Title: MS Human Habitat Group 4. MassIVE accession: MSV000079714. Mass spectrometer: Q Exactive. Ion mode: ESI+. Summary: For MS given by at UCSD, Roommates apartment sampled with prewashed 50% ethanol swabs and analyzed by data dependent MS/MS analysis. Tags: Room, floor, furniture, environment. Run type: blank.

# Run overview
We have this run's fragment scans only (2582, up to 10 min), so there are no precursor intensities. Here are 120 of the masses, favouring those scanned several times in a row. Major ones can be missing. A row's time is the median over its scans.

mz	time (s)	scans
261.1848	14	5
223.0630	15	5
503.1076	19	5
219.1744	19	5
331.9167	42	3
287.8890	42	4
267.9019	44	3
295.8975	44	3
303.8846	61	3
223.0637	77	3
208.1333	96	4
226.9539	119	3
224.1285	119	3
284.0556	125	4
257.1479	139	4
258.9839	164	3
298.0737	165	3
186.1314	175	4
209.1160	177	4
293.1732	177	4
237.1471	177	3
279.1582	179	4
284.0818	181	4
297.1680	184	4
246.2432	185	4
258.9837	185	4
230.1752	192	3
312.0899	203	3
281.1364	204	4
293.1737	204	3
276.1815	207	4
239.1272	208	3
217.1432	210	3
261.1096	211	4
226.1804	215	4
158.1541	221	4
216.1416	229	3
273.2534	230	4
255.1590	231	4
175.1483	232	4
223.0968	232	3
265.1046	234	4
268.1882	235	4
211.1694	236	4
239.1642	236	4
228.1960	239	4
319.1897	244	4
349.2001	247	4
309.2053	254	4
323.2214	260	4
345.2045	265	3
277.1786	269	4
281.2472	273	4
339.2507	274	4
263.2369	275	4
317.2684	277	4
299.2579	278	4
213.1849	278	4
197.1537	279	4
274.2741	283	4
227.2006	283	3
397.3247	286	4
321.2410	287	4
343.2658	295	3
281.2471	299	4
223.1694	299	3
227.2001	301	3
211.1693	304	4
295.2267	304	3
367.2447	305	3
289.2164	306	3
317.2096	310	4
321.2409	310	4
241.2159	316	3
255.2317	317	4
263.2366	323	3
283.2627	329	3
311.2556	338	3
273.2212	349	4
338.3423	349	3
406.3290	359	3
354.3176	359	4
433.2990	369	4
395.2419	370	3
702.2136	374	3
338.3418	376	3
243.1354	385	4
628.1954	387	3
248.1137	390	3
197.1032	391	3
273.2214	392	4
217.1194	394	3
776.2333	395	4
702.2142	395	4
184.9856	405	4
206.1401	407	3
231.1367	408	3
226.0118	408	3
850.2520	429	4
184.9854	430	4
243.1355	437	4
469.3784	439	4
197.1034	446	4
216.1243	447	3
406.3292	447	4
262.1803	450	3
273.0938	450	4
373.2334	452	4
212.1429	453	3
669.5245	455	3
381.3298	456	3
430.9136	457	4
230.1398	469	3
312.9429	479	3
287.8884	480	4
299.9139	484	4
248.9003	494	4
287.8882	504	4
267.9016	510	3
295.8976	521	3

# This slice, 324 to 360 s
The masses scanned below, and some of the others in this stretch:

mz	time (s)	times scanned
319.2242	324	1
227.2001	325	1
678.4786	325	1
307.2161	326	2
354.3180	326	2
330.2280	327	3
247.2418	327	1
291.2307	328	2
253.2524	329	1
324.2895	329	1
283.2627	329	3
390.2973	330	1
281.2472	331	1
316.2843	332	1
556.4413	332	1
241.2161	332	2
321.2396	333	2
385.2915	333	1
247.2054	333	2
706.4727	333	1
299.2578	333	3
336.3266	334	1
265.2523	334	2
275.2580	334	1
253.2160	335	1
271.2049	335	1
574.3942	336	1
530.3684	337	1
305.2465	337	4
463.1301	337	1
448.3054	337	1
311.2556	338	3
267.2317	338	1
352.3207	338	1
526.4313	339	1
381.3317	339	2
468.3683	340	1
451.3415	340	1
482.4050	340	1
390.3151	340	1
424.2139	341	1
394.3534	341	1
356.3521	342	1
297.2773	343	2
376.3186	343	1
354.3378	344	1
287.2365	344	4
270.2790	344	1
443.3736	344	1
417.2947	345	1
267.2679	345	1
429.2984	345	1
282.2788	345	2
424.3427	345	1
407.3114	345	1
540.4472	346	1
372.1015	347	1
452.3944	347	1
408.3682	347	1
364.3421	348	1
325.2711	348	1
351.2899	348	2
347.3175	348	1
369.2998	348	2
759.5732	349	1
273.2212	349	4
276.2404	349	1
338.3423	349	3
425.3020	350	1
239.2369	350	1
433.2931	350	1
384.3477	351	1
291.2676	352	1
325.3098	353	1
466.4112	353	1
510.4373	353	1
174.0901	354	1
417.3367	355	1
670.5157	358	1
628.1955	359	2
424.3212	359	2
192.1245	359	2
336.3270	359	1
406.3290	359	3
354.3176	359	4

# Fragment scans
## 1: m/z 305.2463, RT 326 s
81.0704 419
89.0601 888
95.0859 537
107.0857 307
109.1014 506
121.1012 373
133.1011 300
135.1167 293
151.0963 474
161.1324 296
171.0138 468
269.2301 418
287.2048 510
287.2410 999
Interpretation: By mass alone: 161.1324 C12H17+, 135.1167 C10H15+, 133.1011 C10H13+, 121.1012 C9H13+, 109.1014 C8H13+, 107.0857 C8H11+, 95.0859 C7H11+, 89.0601 C4H9O2+, 81.0704 C6H9+. No formula scored well. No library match.

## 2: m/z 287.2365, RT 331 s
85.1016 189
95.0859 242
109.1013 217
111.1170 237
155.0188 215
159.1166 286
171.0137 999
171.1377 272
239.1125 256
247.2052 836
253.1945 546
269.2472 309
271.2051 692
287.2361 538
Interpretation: Composition C20H31O+; not identified further.
Annotated peaks:
m/z 287.2361 C20H31O+ precursor
m/z 271.2051 C19H27O+ (CH4 lost)
m/z 253.1945 C19H25+
m/z 247.2052 C17H27O+ (C3H4 lost)
m/z 159.1166 C12H15+
m/z 111.1170 C8H15+
m/z 109.1013 C8H13+
m/z 95.0859 C7H11+
m/z 85.1016 C6H13+

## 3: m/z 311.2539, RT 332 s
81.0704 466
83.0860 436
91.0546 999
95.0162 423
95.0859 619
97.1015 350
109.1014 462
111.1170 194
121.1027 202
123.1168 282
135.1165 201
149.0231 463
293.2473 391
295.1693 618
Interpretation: By mass alone: 111.1170 C8H15+, 109.1014 C8H13+, 97.1015 C7H13+, 95.0859 C7H11+, 91.0546 C7H7+, 83.0860 C6H11+, 81.0704 C6H9+. No formula scored well. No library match.

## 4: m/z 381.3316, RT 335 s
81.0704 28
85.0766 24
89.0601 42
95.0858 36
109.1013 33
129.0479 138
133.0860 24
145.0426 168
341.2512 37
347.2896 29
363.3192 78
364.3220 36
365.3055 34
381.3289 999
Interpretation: By mass alone: 109.1013 C8H13+, 95.0858 C7H11+, 89.0601 C4H9O2+, 85.0766 C4H9N2+, 81.0704 C6H9+. No formula scored well. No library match.

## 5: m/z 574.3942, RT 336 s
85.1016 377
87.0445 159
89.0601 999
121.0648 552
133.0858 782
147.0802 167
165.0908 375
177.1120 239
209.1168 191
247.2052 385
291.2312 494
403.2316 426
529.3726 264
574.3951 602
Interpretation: Tentatively CCCCCCCCCc1ccc(OCCOCCOCCOCCOCCOCCOCCC(=O)O)cc1 or a related isomer (C30H52O9, [M+NH4]+).
Structure candidates for C30H52O9 [M+NH4]+, most likely first:
CCCCCCCCCc1ccc(OCCOCCOCCOCCOCCOCCOCCC(=O)O)cc1 (29%)
CCCCCCCCCc1ccc(OCCOCCOCCOCCOCCOCCOCCOC=O)cc1 (in silico) (4%)
other (67%)
Annotated peaks:
m/z 574.3951 C30H56NO9+ precursor
m/z 529.3726 C29H53O8+ (CH3NO lost)
m/z 403.2316 C20H35O8+
m/z 291.2312 C19H31O2+
m/z 247.2052 C17H27O+
m/z 209.1168 C12H17O3+
m/z 177.1120 C8H17O4+
m/z 165.0908 C10H13O2+
m/z 147.0802 C10H11O+
m/z 133.0858 C6H13O3+
m/z 121.0648 C8H9O+
m/z 89.0601 C4H9O2+
m/z 87.0445 C4H7O2+
m/z 85.1016 C6H13+

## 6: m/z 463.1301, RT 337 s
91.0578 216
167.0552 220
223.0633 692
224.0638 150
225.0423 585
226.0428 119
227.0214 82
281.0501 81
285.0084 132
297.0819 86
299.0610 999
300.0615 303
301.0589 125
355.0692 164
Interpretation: Likely siloxane background ion.

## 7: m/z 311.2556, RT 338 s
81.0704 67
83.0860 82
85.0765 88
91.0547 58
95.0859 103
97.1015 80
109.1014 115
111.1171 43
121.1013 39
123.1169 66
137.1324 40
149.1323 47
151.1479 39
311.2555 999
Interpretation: By mass alone: 111.1171 C8H15+, 109.1014 C8H13+, 97.1015 C7H13+, 95.0859 C7H11+, 91.0547 C7H7+, 85.0765 C4H9N2+, 83.0860 C6H11+, 81.0704 C6H9+. No formula scored well. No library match.

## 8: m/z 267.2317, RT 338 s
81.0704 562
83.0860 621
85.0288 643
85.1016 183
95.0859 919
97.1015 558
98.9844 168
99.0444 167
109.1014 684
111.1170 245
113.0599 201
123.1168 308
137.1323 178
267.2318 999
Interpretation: Composition C17H31O2+; not identified further.
Annotated peaks:
m/z 267.2318 C17H31O2+ precursor
m/z 137.1323 C10H17+
m/z 123.1168 C9H15+
m/z 113.0599 C6H9O2+
m/z 111.1170 C8H15+
m/z 109.1014 C8H13+
m/z 99.0444 C5H7O2+
m/z 97.1015 C7H13+
m/z 95.0859 C7H11+
m/z 85.1016 C6H13+
m/z 85.0288 C4H5O2+
m/z 83.0860 C6H11+
m/z 81.0704 C6H9+

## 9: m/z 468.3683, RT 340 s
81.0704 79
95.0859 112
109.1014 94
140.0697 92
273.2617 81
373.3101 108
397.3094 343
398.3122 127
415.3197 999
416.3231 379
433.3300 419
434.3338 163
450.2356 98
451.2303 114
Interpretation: Likely formula C27H46O5 ([M+NH4]+, ion C27H50NO5+).
Annotated peaks:
m/z 433.3300 C27H45O4+ (H2O + NH3 lost)
m/z 415.3197 C27H43O3+ (2 H2O + NH3 lost)
m/z 397.3094 C27H41O2+
m/z 373.3101 C25H41O2+
m/z 109.1014 C8H13+
m/z 95.0859 C7H11+
m/z 81.0704 C6H9+

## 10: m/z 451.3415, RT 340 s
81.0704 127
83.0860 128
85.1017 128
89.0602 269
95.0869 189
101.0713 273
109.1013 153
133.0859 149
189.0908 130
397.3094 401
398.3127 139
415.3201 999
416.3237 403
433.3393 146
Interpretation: Elutes with scan 9, and together they fit one molecule, C27H46O5, as [M+NH4]+ there and [M+H]+ here. So this ion is probably C27H47O5+.
Annotated peaks:
m/z 415.3201 C27H43O3+ (2 H2O lost)
m/z 397.3094 C27H41O2+ (3 H2O lost)
m/z 189.0908 C12H13O2+
m/z 109.1013 C8H13+
m/z 85.1017 C6H13+
m/z 83.0860 C6H11+
m/z 81.0704 C6H9+

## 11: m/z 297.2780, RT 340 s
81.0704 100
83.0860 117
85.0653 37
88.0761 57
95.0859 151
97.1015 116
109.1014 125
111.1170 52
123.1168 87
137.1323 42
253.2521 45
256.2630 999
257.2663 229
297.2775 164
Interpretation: Likely formula C19H36O2 ([M+H]+, ion C19H37O2+). Some main peaks are unassigned, so the spectrum may be mixed.

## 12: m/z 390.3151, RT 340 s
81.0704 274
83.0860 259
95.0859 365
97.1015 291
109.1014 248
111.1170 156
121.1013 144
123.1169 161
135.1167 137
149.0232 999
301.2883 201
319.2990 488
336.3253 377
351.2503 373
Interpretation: By mass alone: 135.1167 C10H15+, 123.1169 C9H15+, 121.1013 C9H13+, 111.1170 C8H15+, 109.1014 C8H13+, 97.1015 C7H13+, 95.0859 C7H11+, 83.0860 C6H11+, 81.0704 C6H9+. No formula scored well. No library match.

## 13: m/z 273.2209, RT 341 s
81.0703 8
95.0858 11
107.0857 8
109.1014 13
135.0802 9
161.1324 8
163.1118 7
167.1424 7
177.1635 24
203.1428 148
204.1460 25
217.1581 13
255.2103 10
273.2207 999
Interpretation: Likely formula C19H28O ([M+H]+, ion C19H29O+).
Annotated peaks:
m/z 273.2207 C19H29O+ precursor
m/z 255.2103 C19H27+ (H2O lost)
m/z 217.1581 C15H21O+ (C4H8 lost)
m/z 203.1428 C14H19O+ (C5H10 lost)
m/z 177.1635 C13H21+ (C6H8O lost)
m/z 167.1424 C11H19O+
m/z 163.1118 C11H15O+
m/z 161.1324 C12H17+
m/z 135.0802 C9H11O+
m/z 109.1014 C8H13+
m/z 107.0857 C8H11+
m/z 95.0858 C7H11+
m/z 81.0703 C6H9+

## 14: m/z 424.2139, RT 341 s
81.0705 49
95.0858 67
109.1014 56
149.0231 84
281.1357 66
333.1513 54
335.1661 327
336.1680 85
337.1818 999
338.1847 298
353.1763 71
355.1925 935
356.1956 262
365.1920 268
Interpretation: By mass alone: 109.1014 C8H13+, 95.0858 C7H11+. No formula scored well. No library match.

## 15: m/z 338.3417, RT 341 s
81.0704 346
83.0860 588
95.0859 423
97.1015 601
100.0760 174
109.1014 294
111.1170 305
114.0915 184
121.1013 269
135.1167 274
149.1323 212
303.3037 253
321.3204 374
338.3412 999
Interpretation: Composition C22H44NO+; not identified further.
Annotated peaks:
m/z 338.3412 C22H44NO+ precursor
m/z 303.3037 C22H39+ (H2O + NH3 lost)
m/z 149.1323 C11H17+
m/z 135.1167 C10H15+
m/z 121.1013 C9H13+
m/z 114.0915 C6H12NO+
m/z 111.1170 C8H15+
m/z 109.1014 C8H13+
m/z 100.0760 C5H10NO+
m/z 97.1015 C7H13+
m/z 95.0859 C7H11+
m/z 83.0860 C6H11+
m/z 81.0704 C6H9+

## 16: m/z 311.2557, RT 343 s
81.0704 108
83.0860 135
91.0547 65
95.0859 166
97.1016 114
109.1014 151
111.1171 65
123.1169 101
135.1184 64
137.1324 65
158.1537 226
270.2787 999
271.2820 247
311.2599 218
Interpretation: Tentative composition C19H35O3+. Some main peaks are unassigned, so the spectrum may be mixed.

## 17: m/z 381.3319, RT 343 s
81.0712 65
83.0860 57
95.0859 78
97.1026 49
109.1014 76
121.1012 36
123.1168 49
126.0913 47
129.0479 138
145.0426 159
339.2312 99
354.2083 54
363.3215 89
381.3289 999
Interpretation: Neutral losses: H2O to 363.3215. By mass alone: 123.1168 C9H15+, 121.1012 C9H13+, 109.1014 C8H13+, 95.0859 C7H11+, 83.0860 C6H11+. No formula scored well. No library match.

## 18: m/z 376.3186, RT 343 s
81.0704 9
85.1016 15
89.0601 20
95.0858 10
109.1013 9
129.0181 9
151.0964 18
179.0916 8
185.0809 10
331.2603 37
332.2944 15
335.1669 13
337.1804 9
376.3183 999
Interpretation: Composition C22H43NNaO2+; not identified further. This ion alone may not settle the call.
Annotated peaks:
m/z 376.3183 C22H43NNaO2+ precursor
m/z 331.2603 C20H36NaO2+ (C2H7N lost)
m/z 109.1013 C8H13+
m/z 95.0858 C7H11+
m/z 85.1016 C6H13+
m/z 81.0704 C6H9+

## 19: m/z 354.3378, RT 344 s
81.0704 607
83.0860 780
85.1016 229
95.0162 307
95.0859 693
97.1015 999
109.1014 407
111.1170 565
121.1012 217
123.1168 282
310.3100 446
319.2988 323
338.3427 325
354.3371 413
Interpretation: Composition C22H44NO2+; not identified further.
Annotated peaks:
m/z 354.3371 C22H44NO2+ precursor
m/z 319.2988 C22H39O+ (H2O + NH3 lost)
m/z 310.3100 C20H40NO+ (C2H4O lost)
m/z 123.1168 C9H15+
m/z 121.1012 C9H13+
m/z 111.1170 C8H15+
m/z 109.1014 C8H13+
m/z 97.1015 C7H13+
m/z 95.0859 C7H11+
m/z 85.1016 C6H13+
m/z 83.0860 C6H11+
m/z 81.0704 C6H9+

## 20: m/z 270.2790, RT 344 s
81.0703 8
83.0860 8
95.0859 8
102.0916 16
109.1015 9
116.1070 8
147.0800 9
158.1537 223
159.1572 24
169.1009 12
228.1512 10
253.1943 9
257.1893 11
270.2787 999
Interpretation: Likely formula C17H35NO ([M+H]+, ion C17H36NO+).
Structure candidates for C17H35NO [M+H]+, most likely first:
N-octylnonanamide, CCCCCCCCNC(=O)CCCCCCCC (14%)
N-(2-ethylhexyl)-3,5,5-trimethylhexanamide, CCCCC(CC)CNC(=O)CC(C)CC(C)(C)C (9%)
7-methyl-N-octyloctanamide, CCCCCCCCNC(=O)CCCCCC(C)C (6%)
other (71%)
Annotated peaks:
m/z 270.2787 C17H36NO+ precursor
m/z 158.1537 C9H20NO+
m/z 109.1015 C8H13+
m/z 102.0916 C5H12NO+

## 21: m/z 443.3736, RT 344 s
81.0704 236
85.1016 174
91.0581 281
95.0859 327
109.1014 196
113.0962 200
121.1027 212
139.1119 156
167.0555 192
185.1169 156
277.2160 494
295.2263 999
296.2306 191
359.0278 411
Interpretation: By mass alone: 109.1014 C8H13+, 95.0859 C7H11+, 85.1016 C6H13+, 81.0704 C6H9+. No formula scored well. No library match.

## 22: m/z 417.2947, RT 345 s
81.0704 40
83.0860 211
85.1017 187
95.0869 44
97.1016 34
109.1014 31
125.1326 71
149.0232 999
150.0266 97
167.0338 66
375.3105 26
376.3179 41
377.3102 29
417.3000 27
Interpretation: By mass alone: 125.1326 C9H17+, 85.1017 C6H13+, 83.0860 C6H11+. No formula scored well. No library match.

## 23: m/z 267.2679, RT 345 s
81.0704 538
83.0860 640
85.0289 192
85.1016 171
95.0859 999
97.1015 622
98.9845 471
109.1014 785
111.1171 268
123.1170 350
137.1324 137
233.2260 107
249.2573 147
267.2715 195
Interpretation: Composition C18H35O+; not identified further.
Annotated peaks:
m/z 267.2715 C18H35O+ precursor
m/z 249.2573 C18H33+ (H2O lost)
m/z 233.2260 C17H29+
m/z 137.1324 C10H17+
m/z 123.1170 C9H15+
m/z 111.1171 C8H15+
m/z 109.1014 C8H13+
m/z 97.1015 C7H13+
m/z 95.0859 C7H11+
m/z 85.1016 C6H13+
m/z 83.0860 C6H11+
m/z 81.0704 C6H9+

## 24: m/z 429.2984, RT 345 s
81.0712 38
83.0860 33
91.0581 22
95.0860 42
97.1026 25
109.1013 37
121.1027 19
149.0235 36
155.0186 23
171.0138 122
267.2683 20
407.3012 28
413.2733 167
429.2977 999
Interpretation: Tentative composition C22H46KO5+. This ion alone may not settle the call.

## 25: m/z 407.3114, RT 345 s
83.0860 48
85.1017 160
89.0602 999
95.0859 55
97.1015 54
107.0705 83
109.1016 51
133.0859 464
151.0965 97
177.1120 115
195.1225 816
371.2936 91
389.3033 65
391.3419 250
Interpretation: Formula candidates: C20H43N2O6+ 0.85. The first would be C20H42N2O6 as [M+H]+. Assuming C20H43N2O6+: fragment formulas: 389.3033 C20H41N2O5+, 195.1225 C8H19O5+, 177.1120 C8H17O4+, 151.0965 C6H15O4+, 133.0859 C6H13O3+, 109.1016 C8H13+, 107.0705 C4H11O3+, 97.1015 C7H13+, 95.0859 C7H11+, 89.0602 C4H9O2+, 85.1017 C6H13+, 83.0860 C6H11+. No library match.

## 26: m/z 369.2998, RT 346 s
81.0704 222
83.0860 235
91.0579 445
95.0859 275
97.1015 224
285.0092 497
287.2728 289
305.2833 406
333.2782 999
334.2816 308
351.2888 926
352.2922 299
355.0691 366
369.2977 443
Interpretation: Likely formula C22H40O4 ([M+H]+, ion C22H41O4+). Class: Fatty Acyls.
Annotated peaks:
m/z 369.2977 C22H41O4+ precursor
m/z 351.2888 C22H39O3+ (H2O lost)
m/z 333.2782 C22H37O2+ (2 H2O lost)
m/z 305.2833 C21H37O+ (CH2O2 + H2O lost)
m/z 287.2728 C21H35+
m/z 97.1015 C7H13+
m/z 95.0859 C7H11+
m/z 83.0860 C6H11+
m/z 81.0704 C6H9+

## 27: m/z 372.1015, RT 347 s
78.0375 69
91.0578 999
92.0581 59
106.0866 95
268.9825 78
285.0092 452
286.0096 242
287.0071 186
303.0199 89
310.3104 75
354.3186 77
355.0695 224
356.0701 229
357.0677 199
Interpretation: By mass alone: 106.0866 C4H12NO2+. No formula scored well. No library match.

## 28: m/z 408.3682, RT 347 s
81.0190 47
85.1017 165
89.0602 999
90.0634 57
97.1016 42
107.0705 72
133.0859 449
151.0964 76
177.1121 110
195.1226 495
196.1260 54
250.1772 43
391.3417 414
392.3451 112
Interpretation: Tentatively 2-[2-[2-(2-tetradecoxyethoxy)ethoxy]ethoxy]ethanol, CCCCCCCCCCCCCCOCCOCCOCCOCCO or a related isomer (C22H46O5, [M+NH4]+). Class: Organooxygen compounds.
Annotated peaks:
m/z 391.3417 C22H47O5+ (NH3 lost)
m/z 195.1226 C8H19O5+
m/z 151.0964 C6H15O4+
m/z 107.0705 C4H11O3+
m/z 97.1016 C7H13+
m/z 85.1017 C6H13+

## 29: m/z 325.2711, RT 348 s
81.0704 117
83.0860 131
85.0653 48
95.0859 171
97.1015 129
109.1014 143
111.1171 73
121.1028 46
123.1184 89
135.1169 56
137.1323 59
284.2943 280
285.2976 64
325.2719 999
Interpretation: By mass alone: 111.1171 C8H15+, 109.1014 C8H13+, 97.1015 C7H13+, 95.0859 C7H11+, 85.0653 C5H9O+, 83.0860 C6H11+, 81.0704 C6H9+. No formula scored well. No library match.

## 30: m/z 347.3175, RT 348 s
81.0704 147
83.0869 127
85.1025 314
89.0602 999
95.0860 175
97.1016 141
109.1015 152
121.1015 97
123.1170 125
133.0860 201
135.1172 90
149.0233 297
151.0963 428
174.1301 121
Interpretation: Tentatively 2-[2-(2-tetradecoxyethoxy)ethoxy]ethanol, CCCCCCCCCCCCCCOCCOCCOCCO or a related isomer (C20H42O4, [M+H]+). Class: Organooxygen compounds.
Annotated peaks:
m/z 151.0963 C6H15O4+
m/z 135.1172 C10H15+
m/z 123.1170 C9H15+
m/z 121.1015 C9H13+
m/z 109.1015 C8H13+
m/z 97.1016 C7H13+
m/z 95.0860 C7H11+
m/z 81.0704 C6H9+

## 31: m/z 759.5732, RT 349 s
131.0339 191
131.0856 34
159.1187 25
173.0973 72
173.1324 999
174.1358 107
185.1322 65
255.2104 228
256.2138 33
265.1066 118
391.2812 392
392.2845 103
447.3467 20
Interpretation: Comes out with scan 26, and together they fit one molecule, C22H40O4, as [M+H]+ there and [2M+Na]+ here. Going by this scan only: Tentative composition C39H81O13+. The selected precursor is its M+2 isotope peak.

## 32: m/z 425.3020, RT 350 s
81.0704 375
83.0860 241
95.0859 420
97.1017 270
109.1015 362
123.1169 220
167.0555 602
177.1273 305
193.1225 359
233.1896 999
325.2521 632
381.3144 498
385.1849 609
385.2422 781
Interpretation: Neutral losses: CO2 to 381.3144. By mass alone: 123.1169 C9H15+, 109.1015 C8H13+, 97.1017 C7H13+, 95.0859 C7H11+, 83.0860 C6H11+, 81.0704 C6H9+. No formula scored well. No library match.

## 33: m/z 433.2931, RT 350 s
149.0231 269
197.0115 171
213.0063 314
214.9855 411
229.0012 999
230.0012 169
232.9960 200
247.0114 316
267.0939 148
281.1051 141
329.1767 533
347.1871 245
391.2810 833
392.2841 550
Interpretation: No formula scored well. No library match.

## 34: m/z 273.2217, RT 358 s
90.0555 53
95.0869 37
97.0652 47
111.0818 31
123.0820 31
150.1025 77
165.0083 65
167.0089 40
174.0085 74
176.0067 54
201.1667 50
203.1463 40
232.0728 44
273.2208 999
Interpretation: Composition C19H29O+; not identified further. This scan alone may not settle the call.

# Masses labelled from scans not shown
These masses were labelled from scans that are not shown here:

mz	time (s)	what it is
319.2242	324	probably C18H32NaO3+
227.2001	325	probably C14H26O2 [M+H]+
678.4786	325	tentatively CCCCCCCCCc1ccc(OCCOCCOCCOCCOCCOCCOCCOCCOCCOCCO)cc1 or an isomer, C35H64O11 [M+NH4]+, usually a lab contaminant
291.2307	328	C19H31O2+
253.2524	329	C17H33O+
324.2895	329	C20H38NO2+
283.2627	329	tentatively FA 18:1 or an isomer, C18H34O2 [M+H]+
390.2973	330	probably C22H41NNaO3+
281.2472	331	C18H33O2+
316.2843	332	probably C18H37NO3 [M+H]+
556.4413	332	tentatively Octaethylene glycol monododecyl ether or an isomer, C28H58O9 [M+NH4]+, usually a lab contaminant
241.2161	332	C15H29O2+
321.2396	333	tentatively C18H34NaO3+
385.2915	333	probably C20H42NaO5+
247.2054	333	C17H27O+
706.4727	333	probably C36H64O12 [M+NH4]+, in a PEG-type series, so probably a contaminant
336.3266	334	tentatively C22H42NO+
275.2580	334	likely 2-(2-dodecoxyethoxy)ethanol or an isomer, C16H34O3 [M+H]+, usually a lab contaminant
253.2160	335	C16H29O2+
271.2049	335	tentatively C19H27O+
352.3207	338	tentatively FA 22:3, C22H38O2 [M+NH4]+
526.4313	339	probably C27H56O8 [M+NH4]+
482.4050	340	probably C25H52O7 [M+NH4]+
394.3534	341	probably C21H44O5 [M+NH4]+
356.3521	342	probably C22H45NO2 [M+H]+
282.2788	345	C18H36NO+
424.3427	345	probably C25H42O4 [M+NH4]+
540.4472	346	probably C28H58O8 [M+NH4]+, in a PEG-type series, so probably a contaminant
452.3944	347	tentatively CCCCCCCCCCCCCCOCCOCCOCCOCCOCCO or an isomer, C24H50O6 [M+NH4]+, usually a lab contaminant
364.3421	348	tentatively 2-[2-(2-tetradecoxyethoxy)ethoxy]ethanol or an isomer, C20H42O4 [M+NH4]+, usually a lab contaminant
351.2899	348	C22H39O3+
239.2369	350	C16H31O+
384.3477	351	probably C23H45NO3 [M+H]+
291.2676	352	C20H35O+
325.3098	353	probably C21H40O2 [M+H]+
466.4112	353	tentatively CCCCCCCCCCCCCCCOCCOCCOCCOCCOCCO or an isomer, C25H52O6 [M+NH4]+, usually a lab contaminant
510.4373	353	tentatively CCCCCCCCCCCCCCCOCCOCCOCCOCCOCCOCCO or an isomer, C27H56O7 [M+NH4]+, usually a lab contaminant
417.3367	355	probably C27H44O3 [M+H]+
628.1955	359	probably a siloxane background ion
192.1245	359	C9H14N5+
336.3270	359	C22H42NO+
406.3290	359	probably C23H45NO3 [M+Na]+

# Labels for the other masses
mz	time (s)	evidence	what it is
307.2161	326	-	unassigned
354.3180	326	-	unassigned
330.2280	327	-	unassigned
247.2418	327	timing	probably [M+H-2H2O]+ of the molecule that gives 283.2627 (tentatively FA 18:1 or an isomer)
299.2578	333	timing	probably [M+H-NH3]+ of the molecule that gives 316.2843 (C18H37NO3)
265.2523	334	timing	probably [M+H-H2O]+ of the molecule that gives 283.2627 (tentatively FA 18:1 or an isomer)
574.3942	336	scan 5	tentatively CCCCCCCCCc1ccc(OCCOCCOCCOCCOCCOCCOCCC(=O)O)cc1 or an isomer, C30H52O9 [M+NH4]+, usually a lab contaminant
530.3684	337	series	probably a PEG-type polymer or detergent, one of a series 44.026 Da apart in neutral mass
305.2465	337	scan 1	unassigned
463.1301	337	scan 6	probably a siloxane background ion
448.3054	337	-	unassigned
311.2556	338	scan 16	tentatively C19H35O3+ (the spectrum may be mixed)
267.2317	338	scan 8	C17H31O2+
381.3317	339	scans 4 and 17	unassigned
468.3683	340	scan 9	probably C27H46O5 [M+NH4]+
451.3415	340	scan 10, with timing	probably [M+H]+ of the molecule that gives 468.3683 (C27H46O5)
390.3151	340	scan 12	unassigned
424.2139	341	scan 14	unassigned
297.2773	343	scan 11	probably C19H36O2 [M+H]+ (the spectrum may be mixed)
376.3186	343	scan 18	probably C22H43NNaO2+
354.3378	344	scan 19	C22H44NO2+
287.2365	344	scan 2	C20H31O+
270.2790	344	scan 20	probably C17H35NO [M+H]+
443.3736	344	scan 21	unassigned
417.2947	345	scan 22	unassigned
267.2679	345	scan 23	C18H35O+
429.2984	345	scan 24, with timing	probably [M+K]+ of the molecule that gives 408.3682 (C22H46O5), usually a lab contaminant
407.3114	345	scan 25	unassigned
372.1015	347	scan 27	unassigned
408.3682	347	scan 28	tentatively 2-[2-[2-(2-tetradecoxyethoxy)ethoxy]ethoxy]ethanol or an isomer, C22H46O5 [M+NH4]+, usually a lab contaminant
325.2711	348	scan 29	unassigned
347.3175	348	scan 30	tentatively 2-[2-(2-tetradecoxyethoxy)ethoxy]ethanol or an isomer, C20H42O4 [M+H]+, usually a lab contaminant
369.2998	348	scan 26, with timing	probably C22H40O4 [M+H]+, though it may just be [M+Na]+ of the molecule that gives 347.3175 (tentatively 2-[2-(2-tetradecoxyethoxy)ethoxy]ethanol or an isomer), usually a lab contaminant
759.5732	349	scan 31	perhaps an isotope peak of C39H81O13+
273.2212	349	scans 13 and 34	probably C19H28O [M+H]+
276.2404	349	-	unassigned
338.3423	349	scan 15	C22H44NO+
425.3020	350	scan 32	unassigned
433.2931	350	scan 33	unassigned
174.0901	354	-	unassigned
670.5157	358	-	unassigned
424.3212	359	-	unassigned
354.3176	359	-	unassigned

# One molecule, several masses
- At 329 s, 3 masses probably come from one molecule, tentatively FA 18:1 or an isomer (C18H34O2): 283.2627 [M+H]+, 265.2523 [M+H-H2O]+ and 247.2418 [M+H-2H2O]+.
- At 332 s, 2 masses probably come from one molecule, C18H37NO3: 316.2843 [M+H]+ and 299.2578 [M+H-NH3]+.
- At 340 s, 2 masses probably come from one molecule, C27H46O5: 468.3683 [M+NH4]+ and 451.3415 [M+H]+.
- At 347 s, 2 masses probably come from one molecule, tentatively 2-[2-[2-(2-tetradecoxyethoxy)ethoxy]ethoxy]ethanol or an isomer (C22H46O5), usually a lab contaminant: 408.3682 [M+NH4]+ and 429.2984 [M+K]+.